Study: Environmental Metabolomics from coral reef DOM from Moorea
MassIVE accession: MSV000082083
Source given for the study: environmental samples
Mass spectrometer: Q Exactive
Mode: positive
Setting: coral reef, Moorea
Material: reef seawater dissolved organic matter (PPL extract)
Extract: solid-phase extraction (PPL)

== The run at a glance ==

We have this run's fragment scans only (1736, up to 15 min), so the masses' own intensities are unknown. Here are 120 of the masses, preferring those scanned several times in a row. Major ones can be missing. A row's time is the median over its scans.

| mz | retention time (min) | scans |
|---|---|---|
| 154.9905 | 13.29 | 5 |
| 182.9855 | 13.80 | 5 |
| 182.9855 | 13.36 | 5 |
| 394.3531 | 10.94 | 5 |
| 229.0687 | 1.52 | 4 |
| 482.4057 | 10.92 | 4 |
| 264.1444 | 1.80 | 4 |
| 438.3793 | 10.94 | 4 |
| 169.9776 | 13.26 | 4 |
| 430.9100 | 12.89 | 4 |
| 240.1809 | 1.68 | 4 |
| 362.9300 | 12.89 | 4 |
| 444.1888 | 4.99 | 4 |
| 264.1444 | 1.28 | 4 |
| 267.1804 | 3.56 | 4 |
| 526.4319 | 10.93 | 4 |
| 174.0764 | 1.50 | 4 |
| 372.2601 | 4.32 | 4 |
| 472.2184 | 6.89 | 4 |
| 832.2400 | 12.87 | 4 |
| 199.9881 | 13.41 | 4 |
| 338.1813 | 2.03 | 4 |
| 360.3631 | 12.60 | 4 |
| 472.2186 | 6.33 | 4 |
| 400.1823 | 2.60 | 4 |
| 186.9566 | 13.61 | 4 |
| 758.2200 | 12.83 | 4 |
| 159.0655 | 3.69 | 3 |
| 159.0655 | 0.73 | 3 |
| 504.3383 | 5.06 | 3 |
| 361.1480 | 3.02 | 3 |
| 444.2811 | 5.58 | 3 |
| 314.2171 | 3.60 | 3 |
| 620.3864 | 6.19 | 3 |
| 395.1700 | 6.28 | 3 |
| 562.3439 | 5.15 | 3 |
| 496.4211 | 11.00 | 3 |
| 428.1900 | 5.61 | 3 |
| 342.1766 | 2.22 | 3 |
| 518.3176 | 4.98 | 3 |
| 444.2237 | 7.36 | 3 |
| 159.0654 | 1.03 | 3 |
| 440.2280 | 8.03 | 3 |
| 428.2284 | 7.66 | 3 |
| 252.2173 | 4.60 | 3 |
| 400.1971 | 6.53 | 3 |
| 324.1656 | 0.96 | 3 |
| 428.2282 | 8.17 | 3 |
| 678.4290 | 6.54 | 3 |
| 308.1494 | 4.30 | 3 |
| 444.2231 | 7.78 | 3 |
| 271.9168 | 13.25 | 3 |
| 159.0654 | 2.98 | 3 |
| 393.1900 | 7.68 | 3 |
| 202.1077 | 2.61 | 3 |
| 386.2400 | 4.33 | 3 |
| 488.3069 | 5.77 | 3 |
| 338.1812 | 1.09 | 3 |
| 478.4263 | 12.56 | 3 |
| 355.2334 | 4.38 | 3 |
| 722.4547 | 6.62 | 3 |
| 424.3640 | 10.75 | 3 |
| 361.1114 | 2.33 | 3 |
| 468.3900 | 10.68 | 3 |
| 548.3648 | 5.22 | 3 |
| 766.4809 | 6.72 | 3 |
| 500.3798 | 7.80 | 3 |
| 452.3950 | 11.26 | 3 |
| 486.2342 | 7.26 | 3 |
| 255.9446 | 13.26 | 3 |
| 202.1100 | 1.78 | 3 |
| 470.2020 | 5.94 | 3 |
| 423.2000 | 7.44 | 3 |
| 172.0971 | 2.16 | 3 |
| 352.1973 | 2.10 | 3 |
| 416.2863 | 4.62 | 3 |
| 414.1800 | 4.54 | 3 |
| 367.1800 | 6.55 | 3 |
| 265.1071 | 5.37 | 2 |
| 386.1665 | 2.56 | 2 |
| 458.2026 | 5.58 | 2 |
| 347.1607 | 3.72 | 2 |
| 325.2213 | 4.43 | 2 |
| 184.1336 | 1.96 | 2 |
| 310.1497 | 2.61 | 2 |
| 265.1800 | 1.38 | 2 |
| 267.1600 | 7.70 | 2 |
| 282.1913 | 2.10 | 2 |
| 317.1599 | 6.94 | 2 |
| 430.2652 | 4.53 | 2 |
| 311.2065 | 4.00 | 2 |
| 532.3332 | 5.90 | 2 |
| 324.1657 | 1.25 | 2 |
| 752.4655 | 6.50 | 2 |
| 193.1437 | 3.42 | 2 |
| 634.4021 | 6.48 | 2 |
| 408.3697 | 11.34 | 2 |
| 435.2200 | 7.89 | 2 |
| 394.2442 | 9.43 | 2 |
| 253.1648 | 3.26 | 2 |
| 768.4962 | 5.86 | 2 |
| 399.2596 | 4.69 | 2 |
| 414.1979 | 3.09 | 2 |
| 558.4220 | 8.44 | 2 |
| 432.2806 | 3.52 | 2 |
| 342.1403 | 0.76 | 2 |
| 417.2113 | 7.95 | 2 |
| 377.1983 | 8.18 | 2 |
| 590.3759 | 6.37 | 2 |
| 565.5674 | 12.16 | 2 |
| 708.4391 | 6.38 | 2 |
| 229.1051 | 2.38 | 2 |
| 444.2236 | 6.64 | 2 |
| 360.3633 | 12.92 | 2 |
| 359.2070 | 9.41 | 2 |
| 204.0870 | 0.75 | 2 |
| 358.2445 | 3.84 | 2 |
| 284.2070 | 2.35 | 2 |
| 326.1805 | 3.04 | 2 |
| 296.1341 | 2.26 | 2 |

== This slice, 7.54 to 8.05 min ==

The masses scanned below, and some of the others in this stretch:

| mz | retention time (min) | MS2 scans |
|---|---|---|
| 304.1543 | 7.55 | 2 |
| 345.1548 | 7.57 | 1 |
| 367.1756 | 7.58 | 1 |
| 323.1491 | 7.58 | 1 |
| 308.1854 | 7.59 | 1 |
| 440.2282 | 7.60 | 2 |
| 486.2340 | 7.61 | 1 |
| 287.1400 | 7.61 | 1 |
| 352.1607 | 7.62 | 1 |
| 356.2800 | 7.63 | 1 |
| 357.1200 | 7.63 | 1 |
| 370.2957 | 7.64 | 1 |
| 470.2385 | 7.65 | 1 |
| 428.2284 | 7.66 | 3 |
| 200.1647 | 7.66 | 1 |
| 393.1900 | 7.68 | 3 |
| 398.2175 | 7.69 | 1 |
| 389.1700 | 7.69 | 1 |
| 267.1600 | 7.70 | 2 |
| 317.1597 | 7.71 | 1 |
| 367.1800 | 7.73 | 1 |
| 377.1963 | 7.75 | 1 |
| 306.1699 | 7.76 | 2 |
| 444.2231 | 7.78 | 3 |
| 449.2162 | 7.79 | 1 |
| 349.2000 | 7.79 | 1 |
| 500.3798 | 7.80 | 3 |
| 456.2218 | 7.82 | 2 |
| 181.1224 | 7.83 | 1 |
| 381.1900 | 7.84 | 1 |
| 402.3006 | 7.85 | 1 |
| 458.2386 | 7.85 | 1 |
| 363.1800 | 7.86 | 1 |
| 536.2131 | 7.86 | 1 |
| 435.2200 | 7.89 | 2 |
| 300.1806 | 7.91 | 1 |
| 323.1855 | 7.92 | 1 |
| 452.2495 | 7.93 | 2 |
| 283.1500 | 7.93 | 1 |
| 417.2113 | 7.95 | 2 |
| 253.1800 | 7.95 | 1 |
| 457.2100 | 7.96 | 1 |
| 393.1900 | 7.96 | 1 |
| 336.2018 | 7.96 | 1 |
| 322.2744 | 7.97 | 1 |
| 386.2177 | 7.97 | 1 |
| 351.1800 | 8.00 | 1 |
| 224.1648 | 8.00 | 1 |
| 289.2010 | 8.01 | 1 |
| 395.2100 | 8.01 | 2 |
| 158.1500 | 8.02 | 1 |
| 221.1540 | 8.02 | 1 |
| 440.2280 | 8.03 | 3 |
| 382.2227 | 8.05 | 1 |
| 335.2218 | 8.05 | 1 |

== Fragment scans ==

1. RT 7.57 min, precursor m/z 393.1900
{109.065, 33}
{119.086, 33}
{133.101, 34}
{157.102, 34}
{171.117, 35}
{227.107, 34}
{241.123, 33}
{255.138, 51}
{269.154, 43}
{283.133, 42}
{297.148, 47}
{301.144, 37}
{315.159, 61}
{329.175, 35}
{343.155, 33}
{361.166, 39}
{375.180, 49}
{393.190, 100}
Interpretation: Ion C21H29O7+, likely [M+H]+ of C21H28O7; structure open. Estimated probability 0.74.
Peaks:
  109.065 C7H9O+
  119.086 C9H11+
  133.101 C10H13+
  157.102 C12H13+
  171.117 C13H15+
  227.107 C15H15O2+
  241.123 C16H17O2+
  255.138 C17H19O2+
  269.154 C18H21O2+
  283.133 C18H19O3+
  297.148 C19H21O3+
  301.144 C18H21O4+
  315.159 C19H23O4+
  329.175 C20H25O4+
  343.155 C20H23O5+
  361.166 C20H25O6+
  375.180 C21H27O6+
  393.190 C21H29O7+ precursor

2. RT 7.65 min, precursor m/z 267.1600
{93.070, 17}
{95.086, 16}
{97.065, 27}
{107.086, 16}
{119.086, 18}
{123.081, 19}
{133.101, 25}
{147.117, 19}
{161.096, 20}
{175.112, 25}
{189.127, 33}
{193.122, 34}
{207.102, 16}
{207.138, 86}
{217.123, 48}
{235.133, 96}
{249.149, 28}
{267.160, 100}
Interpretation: Composition C15H23O4+; not identified further. Estimated probability 1.00.
Peaks:
  93.070 C7H9+
  95.086 C7H11+
  97.065 C6H9O+
  107.086 C8H11+
  119.086 C9H11+
  123.081 C8H11O+
  133.101 C10H13+
  147.117 C11H15+
  161.096 C11H13O+
  175.112 C12H15O+
  189.127 C13H17O+
  193.122 C12H17O2+
  207.102 C12H15O3+
  207.138 C13H19O2+
  217.123 C14H17O2+
  235.133 C14H19O3+
  249.149 C15H21O3+
  267.160 C15H23O4+ precursor

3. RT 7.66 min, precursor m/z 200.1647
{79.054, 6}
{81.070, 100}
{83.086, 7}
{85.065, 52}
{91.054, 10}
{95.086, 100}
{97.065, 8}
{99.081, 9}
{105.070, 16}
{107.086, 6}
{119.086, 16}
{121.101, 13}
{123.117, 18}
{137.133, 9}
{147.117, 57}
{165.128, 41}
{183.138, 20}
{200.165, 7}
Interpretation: Composition C11H22NO2+; not identified further. Estimated probability 0.96.
Peaks:
  79.054 C6H7+
  81.070 C6H9+
  83.086 C6H11+
  85.065 C5H9O+
  91.054 C7H7+
  95.086 C7H11+
  97.065 C6H9O+
  99.081 C6H11O+
  105.070 C8H9+
  107.086 C8H11+
  119.086 C9H11+
  121.101 C9H13+
  123.117 C9H15+
  137.133 C10H17+
  147.117 C11H15+
  165.128 C11H17O+
  183.138 C11H19O2+
  200.165 C11H22NO2+ precursor

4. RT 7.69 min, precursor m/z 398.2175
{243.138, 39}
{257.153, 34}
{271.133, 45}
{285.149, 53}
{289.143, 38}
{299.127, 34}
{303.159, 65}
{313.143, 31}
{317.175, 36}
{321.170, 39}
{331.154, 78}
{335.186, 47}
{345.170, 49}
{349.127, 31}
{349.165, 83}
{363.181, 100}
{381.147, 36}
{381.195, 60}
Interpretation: Ion C20H32NO7+, likely [M+NH4]+ of C20H28O7; structure open. Estimated probability 0.96.
Peaks:
  271.133 C17H19O3+
  285.149 C18H21O3+
  289.143 C17H21O4+
  299.127 C18H19O4+
  303.159 C18H23O4+
  313.143 C19H21O4+
  317.175 C19H25O4+
  321.170 C18H25O5+
  331.154 C19H23O5+
  335.186 C19H27O5+
  345.170 C20H25O5+
  349.165 C19H25O6+
  363.181 C20H27O6+

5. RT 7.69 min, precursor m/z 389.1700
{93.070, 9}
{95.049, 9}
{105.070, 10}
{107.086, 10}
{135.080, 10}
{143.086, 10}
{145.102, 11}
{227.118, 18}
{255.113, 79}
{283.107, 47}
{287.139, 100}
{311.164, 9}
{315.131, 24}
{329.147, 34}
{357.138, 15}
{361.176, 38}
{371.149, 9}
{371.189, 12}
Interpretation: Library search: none. No formula scored well. Neutral losses: CO to 361.176, C6H10O5 to 227.118. Low-mass fragments fit 145.102 C11H13+, 143.086 C11H11+, 135.080 C9H11O+, 107.086 C8H11+, 105.070 C8H9+, 95.049 C6H7O+, 93.070 C7H9+.

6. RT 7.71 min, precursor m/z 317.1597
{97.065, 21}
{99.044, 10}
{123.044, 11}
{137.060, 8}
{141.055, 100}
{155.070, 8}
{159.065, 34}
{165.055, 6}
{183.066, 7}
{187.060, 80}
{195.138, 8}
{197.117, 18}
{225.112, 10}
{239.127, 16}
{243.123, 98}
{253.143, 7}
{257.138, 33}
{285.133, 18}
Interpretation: Ion C15H25O7+, likely [M+H]+ of C15H24O7; structure open. Estimated probability 0.90.
Peaks:
  97.065 C6H9O+
  99.044 C5H7O2+
  123.044 C7H7O2+
  137.060 C8H9O2+
  141.055 C7H9O3+
  155.070 C8H11O3+
  159.065 C7H11O4+
  165.055 C9H9O3+
  183.066 C9H11O4+
  187.060 C8H11O5+
  195.138 C12H19O2+
  197.117 C11H17O3+
  225.112 C12H17O4+
  239.127 C13H19O4+
  243.123 C12H19O5+
  253.143 C14H21O4+
  257.138 C13H21O5+
  285.133 C14H21O6+

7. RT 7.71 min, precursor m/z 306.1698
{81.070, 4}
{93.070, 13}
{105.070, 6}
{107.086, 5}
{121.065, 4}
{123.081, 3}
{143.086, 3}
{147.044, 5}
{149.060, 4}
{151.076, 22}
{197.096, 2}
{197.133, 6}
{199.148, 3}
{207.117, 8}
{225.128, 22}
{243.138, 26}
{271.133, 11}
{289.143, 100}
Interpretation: Ion C17H24NO4+, likely [M+NH4]+ of C17H20O4; structure open. Estimated probability 0.99.
Peaks:
  81.070 C6H9+
  93.070 C7H9+
  105.070 C8H9+
  107.086 C8H11+
  121.065 C8H9O+
  147.044 C9H7O2+
  149.060 C9H9O2+
  151.076 C9H11O2+
  197.133 C15H17+
  207.117 C16H15+
  225.128 C16H17O+
  243.138 C16H19O2+
  271.133 C17H19O3+
  289.143 C17H21O4+

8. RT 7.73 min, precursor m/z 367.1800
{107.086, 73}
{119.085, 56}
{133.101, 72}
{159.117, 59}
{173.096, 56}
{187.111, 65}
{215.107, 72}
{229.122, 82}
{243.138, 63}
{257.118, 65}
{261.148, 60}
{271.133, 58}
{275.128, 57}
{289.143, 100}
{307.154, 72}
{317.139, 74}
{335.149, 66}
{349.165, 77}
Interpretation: Reads as calcium adduct ion (CaC18H31O5+). Estimated probability 0.52.

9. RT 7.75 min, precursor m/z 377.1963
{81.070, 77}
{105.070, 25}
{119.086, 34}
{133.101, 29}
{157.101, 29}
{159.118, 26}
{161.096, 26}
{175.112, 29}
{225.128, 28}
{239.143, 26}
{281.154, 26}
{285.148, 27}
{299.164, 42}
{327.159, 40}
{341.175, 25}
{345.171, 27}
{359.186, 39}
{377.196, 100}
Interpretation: Composition C21H29O6+; not identified further. A better scan would help confirm this. Estimated probability 0.98.
Peaks:
  81.070 C6H9+
  105.070 C8H9+
  119.086 C9H11+
  133.101 C10H13+
  157.101 C12H13+
  159.118 C12H15+
  161.096 C11H13O+
  175.112 C12H15O+
  225.128 C16H17O+
  239.143 C17H19O+
  281.154 C19H21O2+
  285.148 C18H21O3+
  299.164 C19H23O3+
  327.159 C20H23O4+
  341.175 C21H25O4+
  345.171 C20H25O5+
  359.186 C21H27O5+
  377.196 C21H29O6+ precursor

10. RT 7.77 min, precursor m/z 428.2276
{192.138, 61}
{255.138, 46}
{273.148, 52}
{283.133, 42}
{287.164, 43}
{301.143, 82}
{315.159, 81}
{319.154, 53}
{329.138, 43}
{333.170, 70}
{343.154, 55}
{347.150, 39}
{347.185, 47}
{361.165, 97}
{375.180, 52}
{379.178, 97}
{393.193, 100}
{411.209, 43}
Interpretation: Composition C21H34NO8+; not identified further. Estimated probability 0.99.
Peaks:
  192.138 C12H18NO+
  283.133 C18H19O3+
  287.164 C18H23O3+
  301.143 C18H21O4+
  315.159 C19H23O4+
  319.154 C18H23O5+
  329.138 C19H21O5+
  333.170 C19H25O5+
  343.154 C20H23O5+
  347.150 C19H23O6+
  347.185 C20H27O5+
  361.165 C20H25O6+
  375.180 C21H27O6+
  393.193 C21H29O7+

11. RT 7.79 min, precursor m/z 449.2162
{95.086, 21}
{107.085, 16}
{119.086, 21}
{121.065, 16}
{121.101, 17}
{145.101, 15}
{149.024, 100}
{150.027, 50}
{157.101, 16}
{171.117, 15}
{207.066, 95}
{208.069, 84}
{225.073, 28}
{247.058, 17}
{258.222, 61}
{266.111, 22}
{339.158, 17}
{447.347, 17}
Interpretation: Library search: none. No formula scored well. Low-mass fragments fit 171.117 C13H15+, 157.101 C12H13+, 145.101 C11H13+, 121.101 C9H13+, 121.065 C8H9O+, 119.086 C9H11+, 107.085 C8H11+, 95.086 C7H11+.

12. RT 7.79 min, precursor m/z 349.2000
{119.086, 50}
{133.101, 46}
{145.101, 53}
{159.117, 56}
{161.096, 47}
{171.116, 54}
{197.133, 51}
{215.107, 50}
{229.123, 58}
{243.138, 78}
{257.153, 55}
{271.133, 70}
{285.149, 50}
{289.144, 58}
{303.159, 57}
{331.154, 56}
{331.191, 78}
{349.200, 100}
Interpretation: Ion C20H29O5+, likely [M+H]+ of C20H28O5; structure open. Estimated probability 0.83.
Peaks:
  119.086 C9H11+
  133.101 C10H13+
  145.101 C11H13+
  159.117 C12H15+
  161.096 C11H13O+
  171.116 C13H15+
  197.133 C15H17+
  215.107 C14H15O2+
  229.123 C15H17O2+
  243.138 C16H19O2+
  257.153 C17H21O2+
  271.133 C17H19O3+
  285.149 C18H21O3+
  289.144 C17H21O4+
  303.159 C18H23O4+
  331.191 C20H27O4+
  349.200 C20H29O5+ precursor

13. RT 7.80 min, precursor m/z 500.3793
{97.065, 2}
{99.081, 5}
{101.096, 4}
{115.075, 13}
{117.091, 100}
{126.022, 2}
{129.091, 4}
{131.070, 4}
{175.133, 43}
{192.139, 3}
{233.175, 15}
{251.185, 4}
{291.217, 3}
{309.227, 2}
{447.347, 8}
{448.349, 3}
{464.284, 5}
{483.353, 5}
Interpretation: [M+NH4]+ of C24H50O9, probably PPG (8), CC(O)COC(C)COC(C)COC(C)COC(C)COC(C)COC(C)COC(C)CO. Estimated probability 0.76.
Ranked candidates for C24H50O9 [M+NH4]+:
  PPG (8), CC(O)COC(C)COC(C)COC(C)COC(C)COC(C)COC(C)COC(C)CO 76%
  OCCCOCCCOCCCOCCCOCCCOCCCOCCCOCCCO 5%
  CC(O)COC(C)COC(C)COC(C)COCC(C)OCC(C)OCC(C)OCC(C)O 4%
  other 15%
Peaks:
  99.081 C6H11O+
  115.075 C6H11O2+
  117.091 C6H13O2+
  131.070 C6H11O3+
  175.133 C9H19O3+
  233.175 C12H25O4+
  483.353 C24H51O9+

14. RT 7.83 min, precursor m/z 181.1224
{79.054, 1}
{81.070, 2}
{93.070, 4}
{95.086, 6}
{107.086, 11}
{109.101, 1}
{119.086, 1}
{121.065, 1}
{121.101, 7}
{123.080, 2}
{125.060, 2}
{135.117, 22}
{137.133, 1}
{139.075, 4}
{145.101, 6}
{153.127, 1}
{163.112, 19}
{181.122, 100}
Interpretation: C11H16O2, seen as [M+H]+. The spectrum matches Dihydroactinidiolide, CC1(C)CCCC2(C)OC(=O)C=C12 (MSI level 2).
Peaks:
  79.054 C6H7+
  81.070 C6H9+
  93.070 C7H9+
  95.086 C7H11+
  107.086 C8H11+
  109.101 C8H13+
  119.086 C9H11+
  121.065 C8H9O+
  121.101 C9H13+
  123.080 C8H11O+
  125.060 C7H9O2+
  135.117 C10H15+
  137.133 C10H17+
  139.075 C8H11O2+
  145.101 C11H13+
  153.127 C10H17O+
  163.112 C11H15O+
  181.122 C11H17O2+ precursor

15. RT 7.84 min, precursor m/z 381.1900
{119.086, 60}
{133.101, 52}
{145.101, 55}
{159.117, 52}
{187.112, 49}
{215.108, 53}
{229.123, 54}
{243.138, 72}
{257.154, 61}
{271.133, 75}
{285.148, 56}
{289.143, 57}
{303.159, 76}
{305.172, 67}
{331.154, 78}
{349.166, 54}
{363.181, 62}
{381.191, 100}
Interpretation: Ion C20H29O7+, likely [M+H]+ of C20H28O7; structure open. Estimated probability 0.94.
Peaks:
  119.086 C9H11+
  133.101 C10H13+
  145.101 C11H13+
  159.117 C12H15+
  187.112 C13H15O+
  215.108 C14H15O2+
  229.123 C15H17O2+
  243.138 C16H19O2+
  257.154 C17H21O2+
  271.133 C17H19O3+
  285.148 C18H21O3+
  289.143 C17H21O4+
  303.159 C18H23O4+
  331.154 C19H23O5+
  349.166 C19H25O6+
  363.181 C20H27O6+
  381.191 C20H29O7+ precursor

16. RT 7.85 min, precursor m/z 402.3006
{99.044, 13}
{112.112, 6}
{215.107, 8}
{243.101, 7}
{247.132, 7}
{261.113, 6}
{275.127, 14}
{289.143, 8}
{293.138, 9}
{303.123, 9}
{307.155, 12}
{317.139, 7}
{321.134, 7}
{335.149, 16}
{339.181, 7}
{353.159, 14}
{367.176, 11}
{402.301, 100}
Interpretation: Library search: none. No formula scored well. Low-mass fragments fit 112.112 C7H14N+, 99.044 C5H7O2+.

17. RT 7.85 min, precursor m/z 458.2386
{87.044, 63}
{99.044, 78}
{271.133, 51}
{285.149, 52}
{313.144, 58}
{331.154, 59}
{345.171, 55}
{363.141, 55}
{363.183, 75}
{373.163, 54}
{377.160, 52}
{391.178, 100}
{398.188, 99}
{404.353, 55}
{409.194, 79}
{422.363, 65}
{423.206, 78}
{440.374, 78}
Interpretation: Ion formula probably C22H36NO9+.

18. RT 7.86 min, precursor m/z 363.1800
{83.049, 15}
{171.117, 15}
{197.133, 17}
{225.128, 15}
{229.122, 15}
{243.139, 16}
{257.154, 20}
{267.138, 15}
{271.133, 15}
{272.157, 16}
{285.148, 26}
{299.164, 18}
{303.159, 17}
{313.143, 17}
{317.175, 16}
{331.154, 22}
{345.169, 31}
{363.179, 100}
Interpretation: Elutes with scan 15, and together they fit one molecule, C20H28O7, as [M+H]+ there and [M+H-H2O]+ here. So this ion is probably C20H27O6+.
Peaks:
  83.049 C5H7O+
  171.117 C13H15+
  197.133 C15H17+
  225.128 C16H17O+
  229.122 C15H17O2+
  243.139 C16H19O2+
  257.154 C17H21O2+
  267.138 C18H19O2+
  271.133 C17H19O3+
  285.148 C18H21O3+
  299.164 C19H23O3+
  303.159 C18H23O4+
  313.143 C19H21O4+
  317.175 C19H25O4+
  331.154 C19H23O5+
  345.169 C20H25O5+
  363.179 C20H27O6+ precursor

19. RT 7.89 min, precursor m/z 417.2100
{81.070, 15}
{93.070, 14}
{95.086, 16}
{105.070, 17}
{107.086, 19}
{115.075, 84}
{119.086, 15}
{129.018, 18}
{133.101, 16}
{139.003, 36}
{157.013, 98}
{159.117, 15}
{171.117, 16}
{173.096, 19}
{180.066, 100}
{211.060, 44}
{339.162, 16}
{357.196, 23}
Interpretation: Composition C20H33O9+; not identified further. Estimated probability 0.98.
Peaks:
  81.070 C6H9+
  93.070 C7H9+
  95.086 C7H11+
  105.070 C8H9+
  107.086 C8H11+
  115.075 C6H11O2+
  119.086 C9H11+
  129.018 C5H5O4+
  133.101 C10H13+
  157.013 C6H5O5+
  159.117 C12H15+
  171.117 C13H15+
  173.096 C12H13O+
  211.060 C10H11O5+

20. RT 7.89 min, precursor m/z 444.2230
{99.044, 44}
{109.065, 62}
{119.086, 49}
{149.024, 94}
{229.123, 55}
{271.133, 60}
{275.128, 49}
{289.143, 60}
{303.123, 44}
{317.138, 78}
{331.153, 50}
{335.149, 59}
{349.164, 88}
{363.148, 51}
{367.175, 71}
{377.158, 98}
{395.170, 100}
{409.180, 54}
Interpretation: Ion C21H34NO9+, likely [M+NH4]+ of C21H30O9; structure open. Estimated probability 0.94.
Peaks:
  99.044 C5H7O2+
  109.065 C7H9O+
  119.086 C9H11+
  149.024 C8H5O3+
  229.123 C15H17O2+
  317.138 C18H21O5+
  331.153 C19H23O5+
  335.149 C18H23O6+
  349.164 C19H25O6+
  367.175 C19H27O7+
  377.158 C20H25O7+
  395.170 C20H27O8+

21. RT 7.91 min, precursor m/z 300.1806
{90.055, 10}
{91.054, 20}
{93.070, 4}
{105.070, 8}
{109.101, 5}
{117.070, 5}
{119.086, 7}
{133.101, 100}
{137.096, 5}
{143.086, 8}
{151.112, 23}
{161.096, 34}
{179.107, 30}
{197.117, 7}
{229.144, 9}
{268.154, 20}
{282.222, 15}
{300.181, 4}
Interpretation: Composition C15H26NO5+; not identified further. Estimated probability 1.00.
Peaks:
  91.054 C7H7+
  93.070 C7H9+
  105.070 C8H9+
  109.101 C8H13+
  117.070 C9H9+
  119.086 C9H11+
  133.101 C10H13+
  137.096 C9H13O+
  143.086 C11H11+
  151.112 C10H15O+
  161.096 C11H13O+
  179.107 C11H15O2+
  197.117 C11H17O3+
  229.144 C12H21O4+
  268.154 C14H22NO4+
  300.181 C15H26NO5+ precursor

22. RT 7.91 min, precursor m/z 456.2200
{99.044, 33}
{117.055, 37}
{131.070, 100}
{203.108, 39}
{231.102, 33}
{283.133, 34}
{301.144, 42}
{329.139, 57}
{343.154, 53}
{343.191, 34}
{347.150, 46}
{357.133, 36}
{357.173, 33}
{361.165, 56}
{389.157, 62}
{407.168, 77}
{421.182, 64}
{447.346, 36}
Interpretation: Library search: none. No formula scored well. Neutral losses: H2O + NH3 to 421.182. Low-mass fragments fit 131.070 C6H11O3+, 117.055 C5H9O3+, 99.044 C5H7O2+.

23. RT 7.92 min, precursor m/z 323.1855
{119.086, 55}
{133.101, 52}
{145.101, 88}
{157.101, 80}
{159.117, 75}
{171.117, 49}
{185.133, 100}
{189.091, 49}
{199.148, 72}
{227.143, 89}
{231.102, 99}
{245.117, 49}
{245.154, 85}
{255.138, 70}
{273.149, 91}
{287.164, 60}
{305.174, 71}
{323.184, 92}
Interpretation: Composition C18H27O5+; not identified further. Estimated probability 1.00.
Peaks:
  119.086 C9H11+
  133.101 C10H13+
  145.101 C11H13+
  157.101 C12H13+
  159.117 C12H15+
  171.117 C13H15+
  185.133 C14H17+
  189.091 C12H13O2+
  199.148 C15H19+
  227.143 C16H19O+
  245.117 C15H17O3+
  245.154 C16H21O2+
  255.138 C17H19O2+
  273.149 C17H21O3+
  287.164 C18H23O3+
  305.174 C18H25O4+
  323.184 C18H27O5+ precursor

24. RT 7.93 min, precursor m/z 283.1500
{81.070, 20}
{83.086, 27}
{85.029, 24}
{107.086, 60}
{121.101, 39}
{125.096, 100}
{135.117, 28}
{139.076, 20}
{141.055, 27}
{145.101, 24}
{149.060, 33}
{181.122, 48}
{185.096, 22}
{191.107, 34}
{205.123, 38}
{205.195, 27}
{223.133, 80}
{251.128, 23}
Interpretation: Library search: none. No formula scored well. Low-mass fragments fit 145.101 C11H13+, 125.096 C8H13O+, 121.101 C9H13+, 107.086 C8H11+, 85.029 C4H5O2+, 83.086 C6H11+, 81.070 C6H9+.

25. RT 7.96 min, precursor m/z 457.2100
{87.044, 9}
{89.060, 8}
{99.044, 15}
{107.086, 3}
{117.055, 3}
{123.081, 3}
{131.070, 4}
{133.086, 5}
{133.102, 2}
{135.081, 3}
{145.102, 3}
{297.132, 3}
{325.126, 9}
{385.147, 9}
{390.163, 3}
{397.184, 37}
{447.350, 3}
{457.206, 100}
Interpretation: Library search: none. No formula scored well. Low-mass fragments fit 145.102 C11H13+, 135.081 C9H11O+, 133.102 C10H13+, 133.086 C6H13O3+, 131.070 C6H11O3+, 123.081 C8H11O+, 117.055 C5H9O3+, 107.086 C8H11+, 99.044 C5H7O2+, 89.060 C4H9O2+, 87.044 C4H7O2+. Commonly read as 89.060 (polyethylene glycol unit), though other structures fit.

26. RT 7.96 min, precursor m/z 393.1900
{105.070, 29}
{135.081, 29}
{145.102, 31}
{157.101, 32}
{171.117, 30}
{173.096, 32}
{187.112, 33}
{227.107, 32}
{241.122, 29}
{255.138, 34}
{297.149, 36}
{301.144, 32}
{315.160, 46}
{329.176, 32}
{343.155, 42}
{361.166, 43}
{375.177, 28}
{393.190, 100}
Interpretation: Ion C21H29O7+, likely [M+H]+ of C21H28O7; structure open. Estimated probability 0.87.
Peaks:
  105.070 C8H9+
  135.081 C9H11O+
  145.102 C11H13+
  157.101 C12H13+
  171.117 C13H15+
  173.096 C12H13O+
  187.112 C13H15O+
  227.107 C15H15O2+
  241.122 C16H17O2+
  255.138 C17H19O2+
  297.149 C19H21O3+
  301.144 C18H21O4+
  315.160 C19H23O4+
  329.176 C20H25O4+
  343.155 C20H23O5+
  361.166 C20H25O6+
  393.190 C21H29O7+ precursor

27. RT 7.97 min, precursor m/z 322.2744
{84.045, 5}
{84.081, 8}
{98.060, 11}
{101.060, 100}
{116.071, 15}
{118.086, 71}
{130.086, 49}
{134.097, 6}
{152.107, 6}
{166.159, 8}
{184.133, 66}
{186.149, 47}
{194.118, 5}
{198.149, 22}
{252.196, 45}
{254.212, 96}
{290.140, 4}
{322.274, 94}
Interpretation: Ion C20H36NO2+, likely [M+H]+ of C20H35NO2; structure open. Estimated probability 0.89.
Peaks:
  84.045 C4H6NO+
  84.081 C5H10N+
  98.060 C5H8NO+
  101.060 C5H9O2+
  116.071 C5H10NO2+
  118.086 C5H12NO2+
  130.086 C6H12NO2+
  134.097 C9H12N+
  152.107 C9H14NO+
  166.159 C11H20N+
  184.133 C10H18NO2+
  186.149 C10H20NO2+
  194.118 C11H16NO2+
  198.149 C11H20NO2+
  252.196 C15H26NO2+
  254.212 C15H28NO2+
  322.274 C20H36NO2+ precursor

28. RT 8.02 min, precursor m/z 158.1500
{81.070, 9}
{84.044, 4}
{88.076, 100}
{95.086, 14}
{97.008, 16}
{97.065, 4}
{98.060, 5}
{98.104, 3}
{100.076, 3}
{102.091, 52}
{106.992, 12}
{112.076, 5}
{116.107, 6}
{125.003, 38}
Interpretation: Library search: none. No formula scored well.

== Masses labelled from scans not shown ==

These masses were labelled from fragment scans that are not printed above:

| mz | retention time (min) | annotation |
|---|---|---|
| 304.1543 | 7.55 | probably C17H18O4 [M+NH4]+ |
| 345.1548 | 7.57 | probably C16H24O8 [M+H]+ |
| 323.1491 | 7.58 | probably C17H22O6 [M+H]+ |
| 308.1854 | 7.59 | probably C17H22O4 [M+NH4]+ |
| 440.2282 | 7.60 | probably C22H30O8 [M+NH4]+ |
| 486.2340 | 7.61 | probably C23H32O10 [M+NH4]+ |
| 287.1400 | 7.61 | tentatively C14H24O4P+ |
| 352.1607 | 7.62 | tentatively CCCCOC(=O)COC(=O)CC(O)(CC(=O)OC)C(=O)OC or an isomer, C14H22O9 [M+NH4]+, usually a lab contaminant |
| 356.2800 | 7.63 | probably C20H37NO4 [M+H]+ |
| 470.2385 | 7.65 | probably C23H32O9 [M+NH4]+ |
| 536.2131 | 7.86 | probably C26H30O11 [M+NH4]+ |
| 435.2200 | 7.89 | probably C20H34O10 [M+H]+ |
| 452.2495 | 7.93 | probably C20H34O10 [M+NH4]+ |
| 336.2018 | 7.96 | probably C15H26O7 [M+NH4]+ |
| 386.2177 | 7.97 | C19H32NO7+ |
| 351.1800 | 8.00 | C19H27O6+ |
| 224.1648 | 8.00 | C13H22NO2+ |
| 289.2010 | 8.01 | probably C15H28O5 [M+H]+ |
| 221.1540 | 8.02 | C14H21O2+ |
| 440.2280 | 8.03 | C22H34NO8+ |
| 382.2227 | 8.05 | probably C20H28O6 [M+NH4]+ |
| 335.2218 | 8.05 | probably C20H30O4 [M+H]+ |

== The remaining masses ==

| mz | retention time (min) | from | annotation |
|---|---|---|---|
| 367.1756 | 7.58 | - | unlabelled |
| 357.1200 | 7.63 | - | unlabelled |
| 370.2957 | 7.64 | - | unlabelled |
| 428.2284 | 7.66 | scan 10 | C21H34NO8+ |
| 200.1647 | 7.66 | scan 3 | C11H22NO2+ |
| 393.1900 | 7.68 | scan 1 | probably C21H28O7 [M+H]+ |
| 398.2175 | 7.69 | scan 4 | probably C20H28O7 [M+NH4]+ |
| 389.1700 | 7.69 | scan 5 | unlabelled |
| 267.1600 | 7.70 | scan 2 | C15H23O4+ |
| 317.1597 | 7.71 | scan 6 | probably C15H24O7 [M+H]+ |
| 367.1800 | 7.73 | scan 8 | probably a calcium adduct ion |
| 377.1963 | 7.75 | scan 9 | probably C21H29O6+ |
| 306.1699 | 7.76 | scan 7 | probably C17H20O4 [M+NH4]+ |
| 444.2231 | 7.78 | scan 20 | probably C21H30O9 [M+NH4]+ |
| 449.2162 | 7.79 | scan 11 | unlabelled |
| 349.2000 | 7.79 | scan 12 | probably C20H28O5 [M+H]+ |
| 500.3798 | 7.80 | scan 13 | likely PPG (8), C24H50O9 [M+NH4]+, usually a lab contaminant |
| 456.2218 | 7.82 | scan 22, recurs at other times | unlabelled (perhaps background, or a peak's tail) |
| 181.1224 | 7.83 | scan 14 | putatively Dihydroactinidiolide, C11H16O2 [M+H]+ |
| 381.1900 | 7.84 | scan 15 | probably C20H28O7 [M+H]+ |
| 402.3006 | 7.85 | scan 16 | unlabelled |
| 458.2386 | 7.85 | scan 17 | tentatively C22H36NO9+ |
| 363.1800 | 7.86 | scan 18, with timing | probably [M+H-H2O]+ of the molecule that gives 381.1900 (C20H28O7) |
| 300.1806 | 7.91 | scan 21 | C15H26NO5+ |
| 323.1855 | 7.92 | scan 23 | C18H27O5+ |
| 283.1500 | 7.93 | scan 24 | unlabelled |
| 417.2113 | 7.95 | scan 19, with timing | probably [M+H-H2O]+ of the molecule that gives 452.2495 (C20H34O10) |
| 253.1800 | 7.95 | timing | probably [M+H-2H2O]+ of the molecule that gives 289.2010 (C15H28O5) |
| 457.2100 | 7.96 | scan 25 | unlabelled |
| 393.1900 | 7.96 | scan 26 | probably C21H28O7 [M+H]+ |
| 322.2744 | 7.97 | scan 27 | probably C20H35NO2 [M+H]+ |
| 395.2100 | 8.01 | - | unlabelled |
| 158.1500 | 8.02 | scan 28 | unlabelled |

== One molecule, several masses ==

- At 7.84 min, 2 masses probably come from one molecule, C20H28O7: 381.1900 [M+H]+ and 363.1800 [M+H-H2O]+.
- At 7.93 min, 2 masses probably come from one molecule, C20H34O10: 452.2495 [M+NH4]+ and 417.2113 [M+H-H2O]+.
- At 8.01 min, 2 masses probably come from one molecule, C15H28O5: 289.2010 [M+H]+ and 253.1800 [M+H-2H2O]+.